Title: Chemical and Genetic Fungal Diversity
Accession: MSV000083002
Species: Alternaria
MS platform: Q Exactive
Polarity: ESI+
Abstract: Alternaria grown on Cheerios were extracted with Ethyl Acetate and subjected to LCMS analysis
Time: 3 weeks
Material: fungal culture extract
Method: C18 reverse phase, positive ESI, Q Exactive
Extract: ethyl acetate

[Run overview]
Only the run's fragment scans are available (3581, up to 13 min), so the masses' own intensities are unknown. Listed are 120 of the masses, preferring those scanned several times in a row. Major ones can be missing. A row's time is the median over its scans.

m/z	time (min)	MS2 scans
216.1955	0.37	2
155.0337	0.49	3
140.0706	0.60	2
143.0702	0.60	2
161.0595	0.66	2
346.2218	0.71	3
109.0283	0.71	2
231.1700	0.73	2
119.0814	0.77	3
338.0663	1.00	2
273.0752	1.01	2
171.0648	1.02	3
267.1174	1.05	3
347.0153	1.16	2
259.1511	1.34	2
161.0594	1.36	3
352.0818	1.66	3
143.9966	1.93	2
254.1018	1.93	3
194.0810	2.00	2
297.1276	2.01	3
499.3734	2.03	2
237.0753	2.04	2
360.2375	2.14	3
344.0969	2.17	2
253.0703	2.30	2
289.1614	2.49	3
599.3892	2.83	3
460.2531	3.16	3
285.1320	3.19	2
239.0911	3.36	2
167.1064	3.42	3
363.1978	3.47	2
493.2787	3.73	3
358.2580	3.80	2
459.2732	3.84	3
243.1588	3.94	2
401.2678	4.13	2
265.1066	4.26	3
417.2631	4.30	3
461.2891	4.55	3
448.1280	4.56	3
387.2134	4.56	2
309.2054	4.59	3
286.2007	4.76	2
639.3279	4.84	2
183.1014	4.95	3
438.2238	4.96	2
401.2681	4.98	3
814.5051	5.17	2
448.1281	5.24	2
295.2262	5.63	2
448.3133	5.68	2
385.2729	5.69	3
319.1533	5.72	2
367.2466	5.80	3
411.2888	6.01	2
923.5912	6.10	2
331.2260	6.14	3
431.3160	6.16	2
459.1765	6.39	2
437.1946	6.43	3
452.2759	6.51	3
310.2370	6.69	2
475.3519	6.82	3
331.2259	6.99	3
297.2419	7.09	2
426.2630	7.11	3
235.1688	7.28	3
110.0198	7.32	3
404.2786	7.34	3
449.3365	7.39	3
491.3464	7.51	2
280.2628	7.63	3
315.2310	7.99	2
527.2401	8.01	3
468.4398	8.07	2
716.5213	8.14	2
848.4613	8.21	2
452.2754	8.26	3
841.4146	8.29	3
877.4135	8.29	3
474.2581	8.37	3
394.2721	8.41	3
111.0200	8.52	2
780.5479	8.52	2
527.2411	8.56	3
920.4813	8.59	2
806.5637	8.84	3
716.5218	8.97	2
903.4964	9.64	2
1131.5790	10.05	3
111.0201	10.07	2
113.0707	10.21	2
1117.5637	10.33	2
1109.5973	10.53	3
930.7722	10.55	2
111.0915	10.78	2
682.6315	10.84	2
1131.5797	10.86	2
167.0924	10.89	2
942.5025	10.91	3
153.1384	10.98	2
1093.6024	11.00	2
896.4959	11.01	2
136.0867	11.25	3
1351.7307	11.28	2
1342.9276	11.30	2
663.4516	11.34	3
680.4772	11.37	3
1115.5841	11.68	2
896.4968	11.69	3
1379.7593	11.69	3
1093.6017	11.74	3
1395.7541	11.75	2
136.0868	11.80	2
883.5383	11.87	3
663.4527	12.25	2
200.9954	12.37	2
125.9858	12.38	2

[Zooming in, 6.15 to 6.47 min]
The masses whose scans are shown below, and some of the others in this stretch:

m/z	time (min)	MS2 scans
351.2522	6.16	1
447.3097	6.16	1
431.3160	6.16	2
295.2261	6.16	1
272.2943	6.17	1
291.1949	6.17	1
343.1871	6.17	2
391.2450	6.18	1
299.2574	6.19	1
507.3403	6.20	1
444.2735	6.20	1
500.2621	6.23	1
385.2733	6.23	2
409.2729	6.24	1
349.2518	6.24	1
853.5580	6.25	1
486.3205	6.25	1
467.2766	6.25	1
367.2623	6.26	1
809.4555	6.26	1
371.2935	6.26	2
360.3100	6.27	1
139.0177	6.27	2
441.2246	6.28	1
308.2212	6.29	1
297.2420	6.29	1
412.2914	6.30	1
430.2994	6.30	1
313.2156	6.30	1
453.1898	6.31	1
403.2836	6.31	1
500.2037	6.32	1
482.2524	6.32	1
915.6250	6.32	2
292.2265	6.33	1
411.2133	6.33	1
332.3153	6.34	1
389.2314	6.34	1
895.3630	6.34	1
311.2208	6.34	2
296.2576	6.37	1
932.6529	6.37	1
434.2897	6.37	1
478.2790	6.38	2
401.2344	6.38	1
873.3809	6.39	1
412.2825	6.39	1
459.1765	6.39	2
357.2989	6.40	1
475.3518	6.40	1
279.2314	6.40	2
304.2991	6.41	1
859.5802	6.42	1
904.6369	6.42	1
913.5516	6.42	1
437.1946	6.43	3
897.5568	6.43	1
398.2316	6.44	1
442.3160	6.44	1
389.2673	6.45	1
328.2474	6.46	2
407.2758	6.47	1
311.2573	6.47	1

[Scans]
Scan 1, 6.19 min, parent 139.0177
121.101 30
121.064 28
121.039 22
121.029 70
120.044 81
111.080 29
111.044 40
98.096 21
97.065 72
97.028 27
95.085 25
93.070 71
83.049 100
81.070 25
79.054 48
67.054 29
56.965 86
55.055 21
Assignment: Likely calcium adduct ion: CaC4H7N2O+. A better scan would help confirm this.

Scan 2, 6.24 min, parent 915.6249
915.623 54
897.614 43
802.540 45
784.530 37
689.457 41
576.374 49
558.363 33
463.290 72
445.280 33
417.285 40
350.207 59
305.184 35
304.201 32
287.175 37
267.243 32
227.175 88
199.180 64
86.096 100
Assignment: Best ion formula, uncertain: C48H83N8O9+. A better scan would help confirm this.
Fragment ions:
86.096 C5H12N+
199.180 C11H23N2O+
227.175 C12H23N2O2+
267.243 C16H31N2O+
287.175 C17H23N2O2+
304.201 C17H26N3O2+
350.207 C18H28N3O4+
576.374 C30H50N5O6+
784.530 C42H70N7O7+ (loss of C6H13NO2)
802.540 C42H72N7O8+ (loss of C6H11NO)
897.614 C48H81N8O8+ (loss of H2O)
915.623 C48H83N8O9+ (precursor)

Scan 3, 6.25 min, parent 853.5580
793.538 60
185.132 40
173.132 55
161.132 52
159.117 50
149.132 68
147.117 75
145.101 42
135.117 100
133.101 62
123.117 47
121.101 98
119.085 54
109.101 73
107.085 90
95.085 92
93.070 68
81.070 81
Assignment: Best ion formula, uncertain: C54H77O8+. This ion alone may not settle the call.
Fragment ions:
81.070 C6H9+
93.070 C7H9+
95.085 C7H11+
107.085 C8H11+
109.101 C8H13+
119.085 C9H11+
121.101 C9H13+
123.117 C9H15+
133.101 C10H13+
135.117 C10H15+
145.101 C11H13+
147.117 C11H15+
149.132 C11H17+
159.117 C12H15+
161.132 C12H17+
173.132 C13H17+
185.132 C14H17+
793.538 C52H73O6+ (loss of C2H4O2)

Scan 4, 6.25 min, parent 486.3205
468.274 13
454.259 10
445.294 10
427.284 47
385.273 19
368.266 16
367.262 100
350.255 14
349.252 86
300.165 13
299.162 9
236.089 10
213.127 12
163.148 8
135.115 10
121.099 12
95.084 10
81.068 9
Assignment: Best ion formula, uncertain: C29H44NO5+.
Fragment ions:
163.148 C12H19+
213.127 C15H17O+
349.252 C25H33O+ (loss of C4H11NO4)
367.262 C25H35O2+ (loss of C4H9NO3)
385.273 C25H37O3+ (loss of C4H7NO2)
427.284 C27H39O4+ (loss of C2H5NO)
445.294 C27H41O5+ (loss of C2H3N)

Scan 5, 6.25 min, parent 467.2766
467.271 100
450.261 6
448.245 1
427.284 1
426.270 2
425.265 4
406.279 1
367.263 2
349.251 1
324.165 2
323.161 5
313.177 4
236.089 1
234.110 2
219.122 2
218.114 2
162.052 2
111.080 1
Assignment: Mass differences fit C2H2O to 425.265. By mass alone: 111.080 C7H11O+.

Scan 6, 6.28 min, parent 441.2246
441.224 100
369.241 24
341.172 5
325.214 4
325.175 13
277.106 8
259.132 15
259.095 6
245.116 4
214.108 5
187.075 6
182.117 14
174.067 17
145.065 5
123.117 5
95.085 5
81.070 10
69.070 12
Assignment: Ion C26H33O6+, likely [M+H]+ of C26H32O6; structure open.
Fragment ions:
69.070 C5H9+
81.070 C6H9+
95.085 C7H11+
123.117 C9H15+
145.065 C10H9O+
174.067 C11H10O2+•
187.075 C12H11O2+
245.116 C15H17O3+ (loss of C11H16O3)
259.095 C15H15O4+ (loss of C11H18O2)
259.132 C16H19O3+ (loss of C10H14O3)
277.106 C15H17O5+ (loss of C11H16O)
369.241 C24H33O3+ (loss of C2O3)
441.224 C26H33O6+ (precursor)

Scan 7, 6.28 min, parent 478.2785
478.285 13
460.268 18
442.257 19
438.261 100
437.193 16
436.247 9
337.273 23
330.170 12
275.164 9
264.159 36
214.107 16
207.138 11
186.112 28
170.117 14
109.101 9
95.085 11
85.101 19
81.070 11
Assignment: Ion C26H40NO7+, likely [M+H]+ of C26H39NO7; structure open. A better scan would help confirm this.
Fragment ions:
81.070 C6H9+
85.101 C6H13+
95.085 C7H11+
109.101 C8H13+
170.117 C9H16NO2+
186.112 C9H16NO3+
207.138 C13H19O2+
214.107 C10H16NO4+
264.159 C15H22NO3+
275.164 C17H23O3+
330.170 C19H24NO4+ (loss of C7H16O3)
337.273 C21H37O3+ (loss of C5H3NO4)
438.261 C24H38O7+•
442.257 C26H36NO5+ (loss of 2 H2O)
460.268 C26H38NO6+ (loss of H2O)

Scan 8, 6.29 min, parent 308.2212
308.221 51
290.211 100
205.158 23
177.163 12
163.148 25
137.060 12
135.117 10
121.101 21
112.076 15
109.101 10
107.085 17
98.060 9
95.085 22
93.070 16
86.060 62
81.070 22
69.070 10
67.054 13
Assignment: Composition C18H30NO3+; not identified further.
Fragment ions:
67.054 C5H7+
69.070 C5H9+
81.070 C6H9+
86.060 C4H8NO+
93.070 C7H9+
95.085 C7H11+
98.060 C5H8NO+
107.085 C8H11+
109.101 C8H13+ (loss of C10H17NO3)
112.076 C6H10NO+ (loss of C12H20O2)
121.101 C9H13+ (loss of C9H17NO3)
135.117 C10H15+ (loss of C8H15NO3)
137.060 C8H9O2+ (loss of C10H21NO)
163.148 C12H19+ (loss of C6H11NO3)
177.163 C13H21+ (loss of C5H9NO3)
205.158 C14H21O+ (loss of C4H9NO2)
290.211 C18H28NO2+ (loss of H2O)
308.221 C18H30NO3+ (precursor)

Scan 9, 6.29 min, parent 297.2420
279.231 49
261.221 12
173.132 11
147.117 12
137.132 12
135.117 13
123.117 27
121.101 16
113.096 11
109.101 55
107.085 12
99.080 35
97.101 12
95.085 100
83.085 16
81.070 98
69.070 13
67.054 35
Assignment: Composition C18H33O3+; not identified further.
Fragment ions:
67.054 C5H7+
69.070 C5H9+
81.070 C6H9+
83.085 C6H11+
95.085 C7H11+
97.101 C7H13+
99.080 C6H11O+ (loss of C12H22O2)
107.085 C8H11+ (loss of C10H22O3)
109.101 C8H13+ (loss of C10H20O3)
113.096 C7H13O+ (loss of C11H20O2)
121.101 C9H13+ (loss of C9H20O3)
123.117 C9H15+ (loss of C9H18O3)
135.117 C10H15+ (loss of C8H18O3)
137.132 C10H17+ (loss of C8H16O3)
147.117 C11H15+
261.221 C18H29O+ (loss of 2 H2O)
279.231 C18H31O2+ (loss of H2O)

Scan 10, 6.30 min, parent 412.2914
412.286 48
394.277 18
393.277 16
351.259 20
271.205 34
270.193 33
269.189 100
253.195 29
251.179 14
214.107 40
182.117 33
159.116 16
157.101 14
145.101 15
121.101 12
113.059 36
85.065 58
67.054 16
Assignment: Best ion formula, uncertain: C27H39O3+. The selected precursor is its M+1 isotope peak.

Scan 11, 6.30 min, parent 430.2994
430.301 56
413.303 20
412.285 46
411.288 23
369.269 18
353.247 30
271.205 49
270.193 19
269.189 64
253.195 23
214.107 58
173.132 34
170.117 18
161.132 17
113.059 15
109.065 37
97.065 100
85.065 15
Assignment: By mass alone: 173.132 C13H17+, 170.117 C9H16NO2+, 161.132 C12H17+, 113.059 C6H9O2+, 109.065 C7H9O+, 97.065 C6H9O+, 85.065 C5H9O+.

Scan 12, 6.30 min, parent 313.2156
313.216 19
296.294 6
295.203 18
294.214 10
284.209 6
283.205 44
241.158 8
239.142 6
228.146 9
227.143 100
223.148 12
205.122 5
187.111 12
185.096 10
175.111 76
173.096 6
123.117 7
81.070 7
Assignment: Composition C21H29O2+; not identified further.
Fragment ions:
81.070 C6H9+
123.117 C9H15+ (loss of C12H14O2)
173.096 C12H13O+ (loss of C9H16O)
175.111 C12H15O+ (loss of C9H14O)
185.096 C13H13O+ (loss of C8H16O)
187.111 C13H15O+ (loss of C8H14O)
205.122 C13H17O2+ (loss of C8H12)
223.148 C17H19+ (loss of C4H10O2)
227.143 C16H19O+ (loss of C5H10O)
239.142 C17H19O+ (loss of C4H10O)
241.158 C17H21O+ (loss of C4H8O)
283.205 C20H27O+ (loss of CH2O)
313.216 C21H29O2+ (precursor)

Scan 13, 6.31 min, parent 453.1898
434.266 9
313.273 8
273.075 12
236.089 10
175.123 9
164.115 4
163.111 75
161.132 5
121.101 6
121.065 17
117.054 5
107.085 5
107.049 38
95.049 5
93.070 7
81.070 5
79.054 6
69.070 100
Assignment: Ion C26H29O7+, likely [M+H]+ of C26H28O7; structure open.
Fragment ions:
69.070 C5H9+
79.054 C6H7+
81.070 C6H9+
93.070 C7H9+
95.049 C6H7O+
107.049 C7H7O+
107.085 C8H11+
117.054 C5H9O3+
121.065 C8H9O+
121.101 C9H13+
161.132 C12H17+
163.111 C11H15O+
273.075 C15H13O5+ (loss of C11H16O2)
Ranked candidates for C26H28O7 [M+H]+:
Bulgarialactone b, CCC(C)C=CC=CC=CC(=O)C=C(O)C1=C2C=C3CC(CO)OC=C3C(=O)C2(C)OC1=O: 44%
none of these: 56%

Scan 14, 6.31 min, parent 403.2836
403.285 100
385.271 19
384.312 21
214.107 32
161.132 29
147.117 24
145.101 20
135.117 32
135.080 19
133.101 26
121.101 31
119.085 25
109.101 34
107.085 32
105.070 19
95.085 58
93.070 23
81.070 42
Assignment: Composition C25H39O4+; not identified further.
Fragment ions:
81.070 C6H9+
93.070 C7H9+
95.085 C7H11+
105.070 C8H9+
107.085 C8H11+
109.101 C8H13+
119.085 C9H11+
121.101 C9H13+
133.101 C10H13+
135.080 C9H11O+
135.117 C10H15+
145.101 C11H13+
147.117 C11H15+
161.132 C12H17+
403.285 C25H39O4+ (precursor)

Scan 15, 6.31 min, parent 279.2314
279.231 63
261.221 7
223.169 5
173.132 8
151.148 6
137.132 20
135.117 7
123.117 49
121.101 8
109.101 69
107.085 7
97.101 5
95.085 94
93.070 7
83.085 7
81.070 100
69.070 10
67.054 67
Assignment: Composition C18H31O2+; not identified further. Likely class: Fatty Acyls.
Fragment ions:
67.054 C5H7+
69.070 C5H9+
81.070 C6H9+ (loss of C12H22O2)
83.085 C6H11+ (loss of C12H20O2)
93.070 C7H9+ (loss of C11H22O2)
95.085 C7H11+ (loss of C11H20O2)
97.101 C7H13+ (loss of C11H18O2)
107.085 C8H11+ (loss of C10H20O2)
109.101 C8H13+ (loss of C10H18O2)
121.101 C9H13+ (loss of C9H18O2)
123.117 C9H15+ (loss of C9H16O2)
135.117 C10H15+ (loss of C8H16O2)
137.132 C10H17+ (loss of C8H14O2)
151.148 C11H19+ (loss of C7H12O2)
223.169 C14H23O2+ (loss of C4H8)
261.221 C18H29O+ (loss of H2O)
279.231 C18H31O2+ (precursor)

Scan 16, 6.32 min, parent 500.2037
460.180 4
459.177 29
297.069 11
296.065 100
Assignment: Best ion formula, uncertain: C28H31NNaO6+. This ion alone may not settle the call.
Fragment ions:
296.065 C15H13NaO5+•
459.177 C26H28NaO6+ (loss of C2H3N)

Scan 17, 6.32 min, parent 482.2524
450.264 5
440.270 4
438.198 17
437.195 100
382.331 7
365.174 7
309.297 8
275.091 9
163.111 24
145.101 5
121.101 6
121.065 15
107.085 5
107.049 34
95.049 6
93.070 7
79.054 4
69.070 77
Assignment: Best ion formula, uncertain: C28H36NO6+.
Fragment ions:
69.070 C5H9+
79.054 C6H7+
93.070 C7H9+
95.049 C6H7O+
107.049 C7H7O+
107.085 C8H11+
121.065 C8H9O+
121.101 C9H13+
145.101 C11H13+
163.111 C11H15O+
275.091 C15H15O5+
365.174 C23H25O4+ (loss of C5H11NO2)
437.195 C26H29O6+ (loss of C2H7N)

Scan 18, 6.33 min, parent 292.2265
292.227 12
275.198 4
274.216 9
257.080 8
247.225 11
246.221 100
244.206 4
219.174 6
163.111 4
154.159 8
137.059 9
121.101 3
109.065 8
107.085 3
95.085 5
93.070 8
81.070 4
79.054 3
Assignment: Composition C18H30NO2+; not identified further.
Fragment ions:
81.070 C6H9+
93.070 C7H9+ (loss of C11H21NO2)
95.085 C7H11+ (loss of C11H19NO2)
109.065 C7H9O+ (loss of C11H21NO)
137.059 C8H9O2+ (loss of C10H21N)
154.159 C10H20N+ (loss of C8H10O2)
163.111 C11H15O+ (loss of C7H15NO)
219.174 C15H23O+ (loss of C3H7NO)
244.206 C17H26N+ (loss of CH4O2)
246.221 C17H28N+ (loss of CH2O2)
274.216 C18H28NO+ (loss of H2O)
292.227 C18H30NO2+ (precursor)

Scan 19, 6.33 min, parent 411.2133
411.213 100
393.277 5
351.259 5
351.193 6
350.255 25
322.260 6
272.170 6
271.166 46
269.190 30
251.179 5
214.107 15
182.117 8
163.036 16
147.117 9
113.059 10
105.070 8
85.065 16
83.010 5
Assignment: Ion C23H32NaO5+, likely [M+Na]+ of C23H32O5; structure open. A better scan would help confirm this.
Fragment ions:
83.010 C2H4NaO2+
85.065 C5H9O+
105.070 C8H9+
113.059 C6H9O2+
147.117 C11H15+
163.036 C7H8NaO3+
251.179 C19H23+ (loss of C4H9NaO5)
269.190 C19H25O+ (loss of C4H7NaO4)
271.166 C16H24NaO2+ (loss of C7H8O3)
351.193 C21H28NaO3+ (loss of C2H4O2)
411.213 C23H32NaO5+ (precursor)

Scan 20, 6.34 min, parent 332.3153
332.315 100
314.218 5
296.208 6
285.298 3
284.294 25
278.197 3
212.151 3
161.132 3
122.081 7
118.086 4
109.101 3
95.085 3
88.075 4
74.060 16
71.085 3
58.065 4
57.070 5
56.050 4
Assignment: Best ion formula, uncertain: C19H42NO3+.
Fragment ions:
56.050 C3H6N+
57.070 C4H9+
58.065 C3H8N+
71.085 C5H11+
74.060 C3H8NO+
88.075 C4H10NO+
95.085 C7H11+
109.101 C8H13+
118.086 C5H12NO2+
122.081 C4H12NO3+
161.132 C12H17+
284.294 C18H38NO+ (loss of CH4O2)
332.315 C19H42NO3+ (precursor)
Ranked candidates for C19H42NO3 [M]+:
CCCCCCCCCCCCCCC[N+](O)(CCO)CCO (in silico): 14%
none of these: 86%

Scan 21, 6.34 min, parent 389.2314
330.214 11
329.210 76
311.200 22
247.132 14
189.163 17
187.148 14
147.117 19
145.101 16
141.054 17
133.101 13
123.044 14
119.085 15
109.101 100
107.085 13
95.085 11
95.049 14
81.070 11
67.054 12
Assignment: Elutes with scan 19, and together they fit one molecule, C23H32O5, as [M+Na]+ there and [M+H]+ here. So this ion is probably C23H33O5+.
Fragment ions:
67.054 C5H7+
81.070 C6H9+
95.049 C6H7O+
95.085 C7H11+
107.085 C8H11+
109.101 C8H13+
119.085 C9H11+
123.044 C7H7O2+
133.101 C10H13+
141.054 C7H9O3+
145.101 C11H13+
147.117 C11H15+
187.148 C14H19+
189.163 C14H21+
247.132 C15H19O3+ (loss of C8H14O2)
311.200 C21H27O2+ (loss of C2H6O3)
329.210 C21H29O3+ (loss of C2H4O2)
Ranked candidates for C23H32O5 [M+H]+:
Tricycloalternarene b, CC(=O)OCC(C)=CCCC(C)C1=CCC2(C)OC3=C(CC12)C(=O)C(O)CC3: 11%
CC(=O)OC(C)(C)C=CCC(C)C1=CCC2(C)OC3=C(CC12)C(=O)C(O)CC3 (in silico): 4%
CC(=O)OCC(C)=CCCC(C)C1=CCC2(C)OC3=C(CC12)C(=O)CCC3O (in silico): 4%
none of these: 81%

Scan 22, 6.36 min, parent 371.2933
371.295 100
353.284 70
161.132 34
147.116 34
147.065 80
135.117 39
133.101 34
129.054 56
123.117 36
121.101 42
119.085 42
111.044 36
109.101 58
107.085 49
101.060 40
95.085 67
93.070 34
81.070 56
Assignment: Composition C25H39O2+; not identified further.
Fragment ions:
81.070 C6H9+
93.070 C7H9+
95.085 C7H11+
101.060 C5H9O2+
107.085 C8H11+
109.101 C8H13+
111.044 C6H7O2+
119.085 C9H11+
121.101 C9H13+
123.117 C9H15+
133.101 C10H13+
135.117 C10H15+
147.116 C11H15+
161.132 C12H17+
353.284 C25H37O+ (loss of H2O)
371.295 C25H39O2+ (precursor)

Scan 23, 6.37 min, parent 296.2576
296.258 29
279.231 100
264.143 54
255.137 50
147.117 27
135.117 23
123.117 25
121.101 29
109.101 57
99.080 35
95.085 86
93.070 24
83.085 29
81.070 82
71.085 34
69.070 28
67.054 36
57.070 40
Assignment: Composition C18H34NO2+; not identified further.
Fragment ions:
57.070 C4H9+
67.054 C5H7+
69.070 C5H9+
71.085 C5H11+
81.070 C6H9+
83.085 C6H11+
93.070 C7H9+
95.085 C7H11+
99.080 C6H11O+ (loss of C12H23NO)
109.101 C8H13+ (loss of C10H21NO2)
121.101 C9H13+ (loss of C9H21NO2)
123.117 C9H15+ (loss of C9H19NO2)
135.117 C10H15+ (loss of C8H19NO2)
147.117 C11H15+
279.231 C18H31O2+ (loss of NH3)
296.258 C18H34NO2+ (precursor)

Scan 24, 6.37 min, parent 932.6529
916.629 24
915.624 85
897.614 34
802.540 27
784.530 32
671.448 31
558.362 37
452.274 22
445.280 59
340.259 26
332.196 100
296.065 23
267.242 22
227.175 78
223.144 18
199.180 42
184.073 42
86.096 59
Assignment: Mass differences fit H2O + NH3 to 897.614. By mass alone: 86.096 C5H12N+.

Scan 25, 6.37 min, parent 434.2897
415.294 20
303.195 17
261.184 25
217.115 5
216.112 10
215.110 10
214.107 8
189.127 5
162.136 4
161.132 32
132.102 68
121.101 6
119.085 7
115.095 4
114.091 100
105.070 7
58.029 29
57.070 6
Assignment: Best ion formula, uncertain: C25H40NO5+. A better scan would help confirm this.
Fragment ions:
57.070 C4H9+
105.070 C8H9+
119.085 C9H11+
121.101 C9H13+
161.132 C12H17+
189.127 C13H17O+
214.107 C10H16NO4+
261.184 C17H25O2+ (loss of C8H15NO3)
303.195 C19H27O3+ (loss of C6H13NO2)

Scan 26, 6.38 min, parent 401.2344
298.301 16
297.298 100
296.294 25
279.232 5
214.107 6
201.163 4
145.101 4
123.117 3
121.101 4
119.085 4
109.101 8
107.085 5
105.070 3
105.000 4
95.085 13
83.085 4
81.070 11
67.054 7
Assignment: By mass alone: 109.101 C8H13+, 107.085 C8H11+, 95.085 C7H11+, 81.070 C6H9+, 67.054 C5H7+.

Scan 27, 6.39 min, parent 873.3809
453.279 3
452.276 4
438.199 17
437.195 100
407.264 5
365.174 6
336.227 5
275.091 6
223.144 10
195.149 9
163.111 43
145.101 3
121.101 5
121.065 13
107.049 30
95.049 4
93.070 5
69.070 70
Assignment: Possibly a dimer of the ion at 437.195. By mass alone: 163.111 C11H15O+, 121.065 C8H9O+, 107.049 C7H7O+, 93.070 C7H9+, 69.070 C5H9+.

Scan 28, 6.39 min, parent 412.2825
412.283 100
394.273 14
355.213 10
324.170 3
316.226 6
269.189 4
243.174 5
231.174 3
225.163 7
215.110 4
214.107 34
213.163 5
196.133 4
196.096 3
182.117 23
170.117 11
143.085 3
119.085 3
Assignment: Composition C26H38NO3+; not identified further. Likely class: Prenol lipids.
Fragment ions:
119.085 C9H11+
143.085 C11H11+
170.117 C9H16NO2+
182.117 C10H16NO2+
196.096 C10H14NO3+
196.133 C11H18NO2+
213.163 C16H21+ (loss of C10H17NO3)
225.163 C17H21+ (loss of C9H17NO3)
231.174 C16H23O+ (loss of C10H15NO2)
243.174 C17H23O+ (loss of C9H15NO2)
269.189 C19H25O+ (loss of C7H13NO2)
316.226 C20H30NO2+ (loss of C6H8O)
355.213 C22H29NO3+•
394.273 C26H36NO2+ (loss of H2O)
412.283 C26H38NO3+ (precursor)

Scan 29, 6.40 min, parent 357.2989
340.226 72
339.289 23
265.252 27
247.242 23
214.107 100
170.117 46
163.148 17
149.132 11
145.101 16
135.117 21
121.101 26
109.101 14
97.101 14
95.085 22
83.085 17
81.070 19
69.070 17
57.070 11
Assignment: Composition C21H41O4+; not identified further. Likely class: Glycerolipids.
Fragment ions:
57.070 C4H9+
69.070 C5H9+
81.070 C6H9+
83.085 C6H11+
95.085 C7H11+
97.101 C7H13+
109.101 C8H13+
121.101 C9H13+
135.117 C10H15+
145.101 C11H13+
149.132 C11H17+
163.148 C12H19+
247.242 C18H31+
265.252 C18H33O+ (loss of C3H8O3)
339.289 C21H39O3+ (loss of H2O)

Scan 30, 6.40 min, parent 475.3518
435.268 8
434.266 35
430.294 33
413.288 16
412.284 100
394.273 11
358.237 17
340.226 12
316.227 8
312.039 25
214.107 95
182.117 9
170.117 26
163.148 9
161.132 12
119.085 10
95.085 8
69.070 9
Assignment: Mass differences fit C2H7N to 430.294. By mass alone: 170.117 C9H16NO2+, 163.148 C12H19+, 161.132 C12H17+, 119.085 C9H11+, 95.085 C7H11+, 69.070 C5H9+.

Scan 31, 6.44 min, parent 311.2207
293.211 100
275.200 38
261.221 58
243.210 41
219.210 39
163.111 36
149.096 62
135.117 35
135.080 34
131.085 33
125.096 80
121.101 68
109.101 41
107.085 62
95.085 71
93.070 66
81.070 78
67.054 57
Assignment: Composition C18H31O4+; not identified further.
Fragment ions:
67.054 C5H7+
81.070 C6H9+
93.070 C7H9+
95.085 C7H11+
107.085 C8H11+
109.101 C8H13+
121.101 C9H13+ (loss of C9H18O4)
125.096 C8H13O+ (loss of C10H18O3)
131.085 C10H11+
135.080 C9H11O+ (loss of C9H20O3)
135.117 C10H15+ (loss of C8H16O4)
149.096 C10H13O+ (loss of C8H18O3)
163.111 C11H15O+ (loss of C7H16O3)
219.210 C16H27+ (loss of C2H4O4)
275.200 C18H27O2+ (loss of 2 H2O)
293.211 C18H29O3+ (loss of H2O)

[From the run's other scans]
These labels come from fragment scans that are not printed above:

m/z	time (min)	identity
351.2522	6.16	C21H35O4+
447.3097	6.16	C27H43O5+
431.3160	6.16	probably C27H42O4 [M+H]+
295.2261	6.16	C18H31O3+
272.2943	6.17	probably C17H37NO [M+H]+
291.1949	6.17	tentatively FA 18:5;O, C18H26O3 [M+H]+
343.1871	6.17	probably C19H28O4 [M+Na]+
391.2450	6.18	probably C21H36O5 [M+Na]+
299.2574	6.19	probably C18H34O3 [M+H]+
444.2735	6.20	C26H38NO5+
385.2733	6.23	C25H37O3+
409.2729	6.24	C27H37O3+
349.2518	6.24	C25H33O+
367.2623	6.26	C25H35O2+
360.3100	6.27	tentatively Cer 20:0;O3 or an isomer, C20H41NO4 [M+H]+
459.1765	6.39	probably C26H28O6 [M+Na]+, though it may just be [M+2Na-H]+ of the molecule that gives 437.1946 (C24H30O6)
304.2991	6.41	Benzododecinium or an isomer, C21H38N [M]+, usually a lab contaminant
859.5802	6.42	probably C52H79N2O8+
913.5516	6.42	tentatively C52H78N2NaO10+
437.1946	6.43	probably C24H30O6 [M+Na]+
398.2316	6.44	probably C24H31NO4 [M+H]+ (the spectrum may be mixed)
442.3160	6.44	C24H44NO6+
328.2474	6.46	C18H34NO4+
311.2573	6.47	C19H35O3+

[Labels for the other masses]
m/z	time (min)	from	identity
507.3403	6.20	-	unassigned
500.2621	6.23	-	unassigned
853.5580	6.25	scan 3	tentatively C54H77O8+
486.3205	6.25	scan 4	tentatively C29H44NO5+
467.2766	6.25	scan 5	unassigned
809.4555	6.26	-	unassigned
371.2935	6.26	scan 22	C25H39O2+
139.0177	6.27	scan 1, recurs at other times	probably a calcium adduct ion (perhaps background, or a peak's tail)
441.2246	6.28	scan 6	probably C26H32O6 [M+H]+
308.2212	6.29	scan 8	C18H30NO3+
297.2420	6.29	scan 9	C18H33O3+
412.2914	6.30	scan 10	perhaps an isotope peak of C27H39O3+
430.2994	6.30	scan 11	unassigned
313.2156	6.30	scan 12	C21H29O2+
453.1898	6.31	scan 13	probably C26H28O7 [M+H]+
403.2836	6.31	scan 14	C25H39O4+
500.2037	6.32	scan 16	tentatively C28H31NNaO6+
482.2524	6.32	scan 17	tentatively C28H36NO6+
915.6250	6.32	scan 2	tentatively C48H83N8O9+
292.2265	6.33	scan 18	C18H30NO2+
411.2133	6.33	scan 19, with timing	probably [M+Na]+ of the molecule that gives 389.2314 (C23H32O5)
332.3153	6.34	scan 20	tentatively C19H42NO3+
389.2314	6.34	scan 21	probably C23H32O5 [M+H]+
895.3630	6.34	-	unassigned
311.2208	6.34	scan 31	C18H31O4+
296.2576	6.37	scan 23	C18H34NO2+
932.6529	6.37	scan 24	unassigned
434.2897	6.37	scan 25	tentatively C25H40NO5+
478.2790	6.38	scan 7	probably C26H39NO7 [M+H]+
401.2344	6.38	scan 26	unassigned
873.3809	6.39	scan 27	unassigned
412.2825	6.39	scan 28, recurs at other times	C26H38NO3+ (perhaps background, or a peak's tail)
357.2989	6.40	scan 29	C21H41O4+
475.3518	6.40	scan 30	unassigned
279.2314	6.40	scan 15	C18H31O2+
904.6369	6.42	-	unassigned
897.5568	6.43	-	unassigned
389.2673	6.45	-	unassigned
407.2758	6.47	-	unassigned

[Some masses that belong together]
- At 6.34 min, 2 masses probably come from one molecule, C23H32O5: 389.2314 [M+H]+ and 411.2133 [M+Na]+.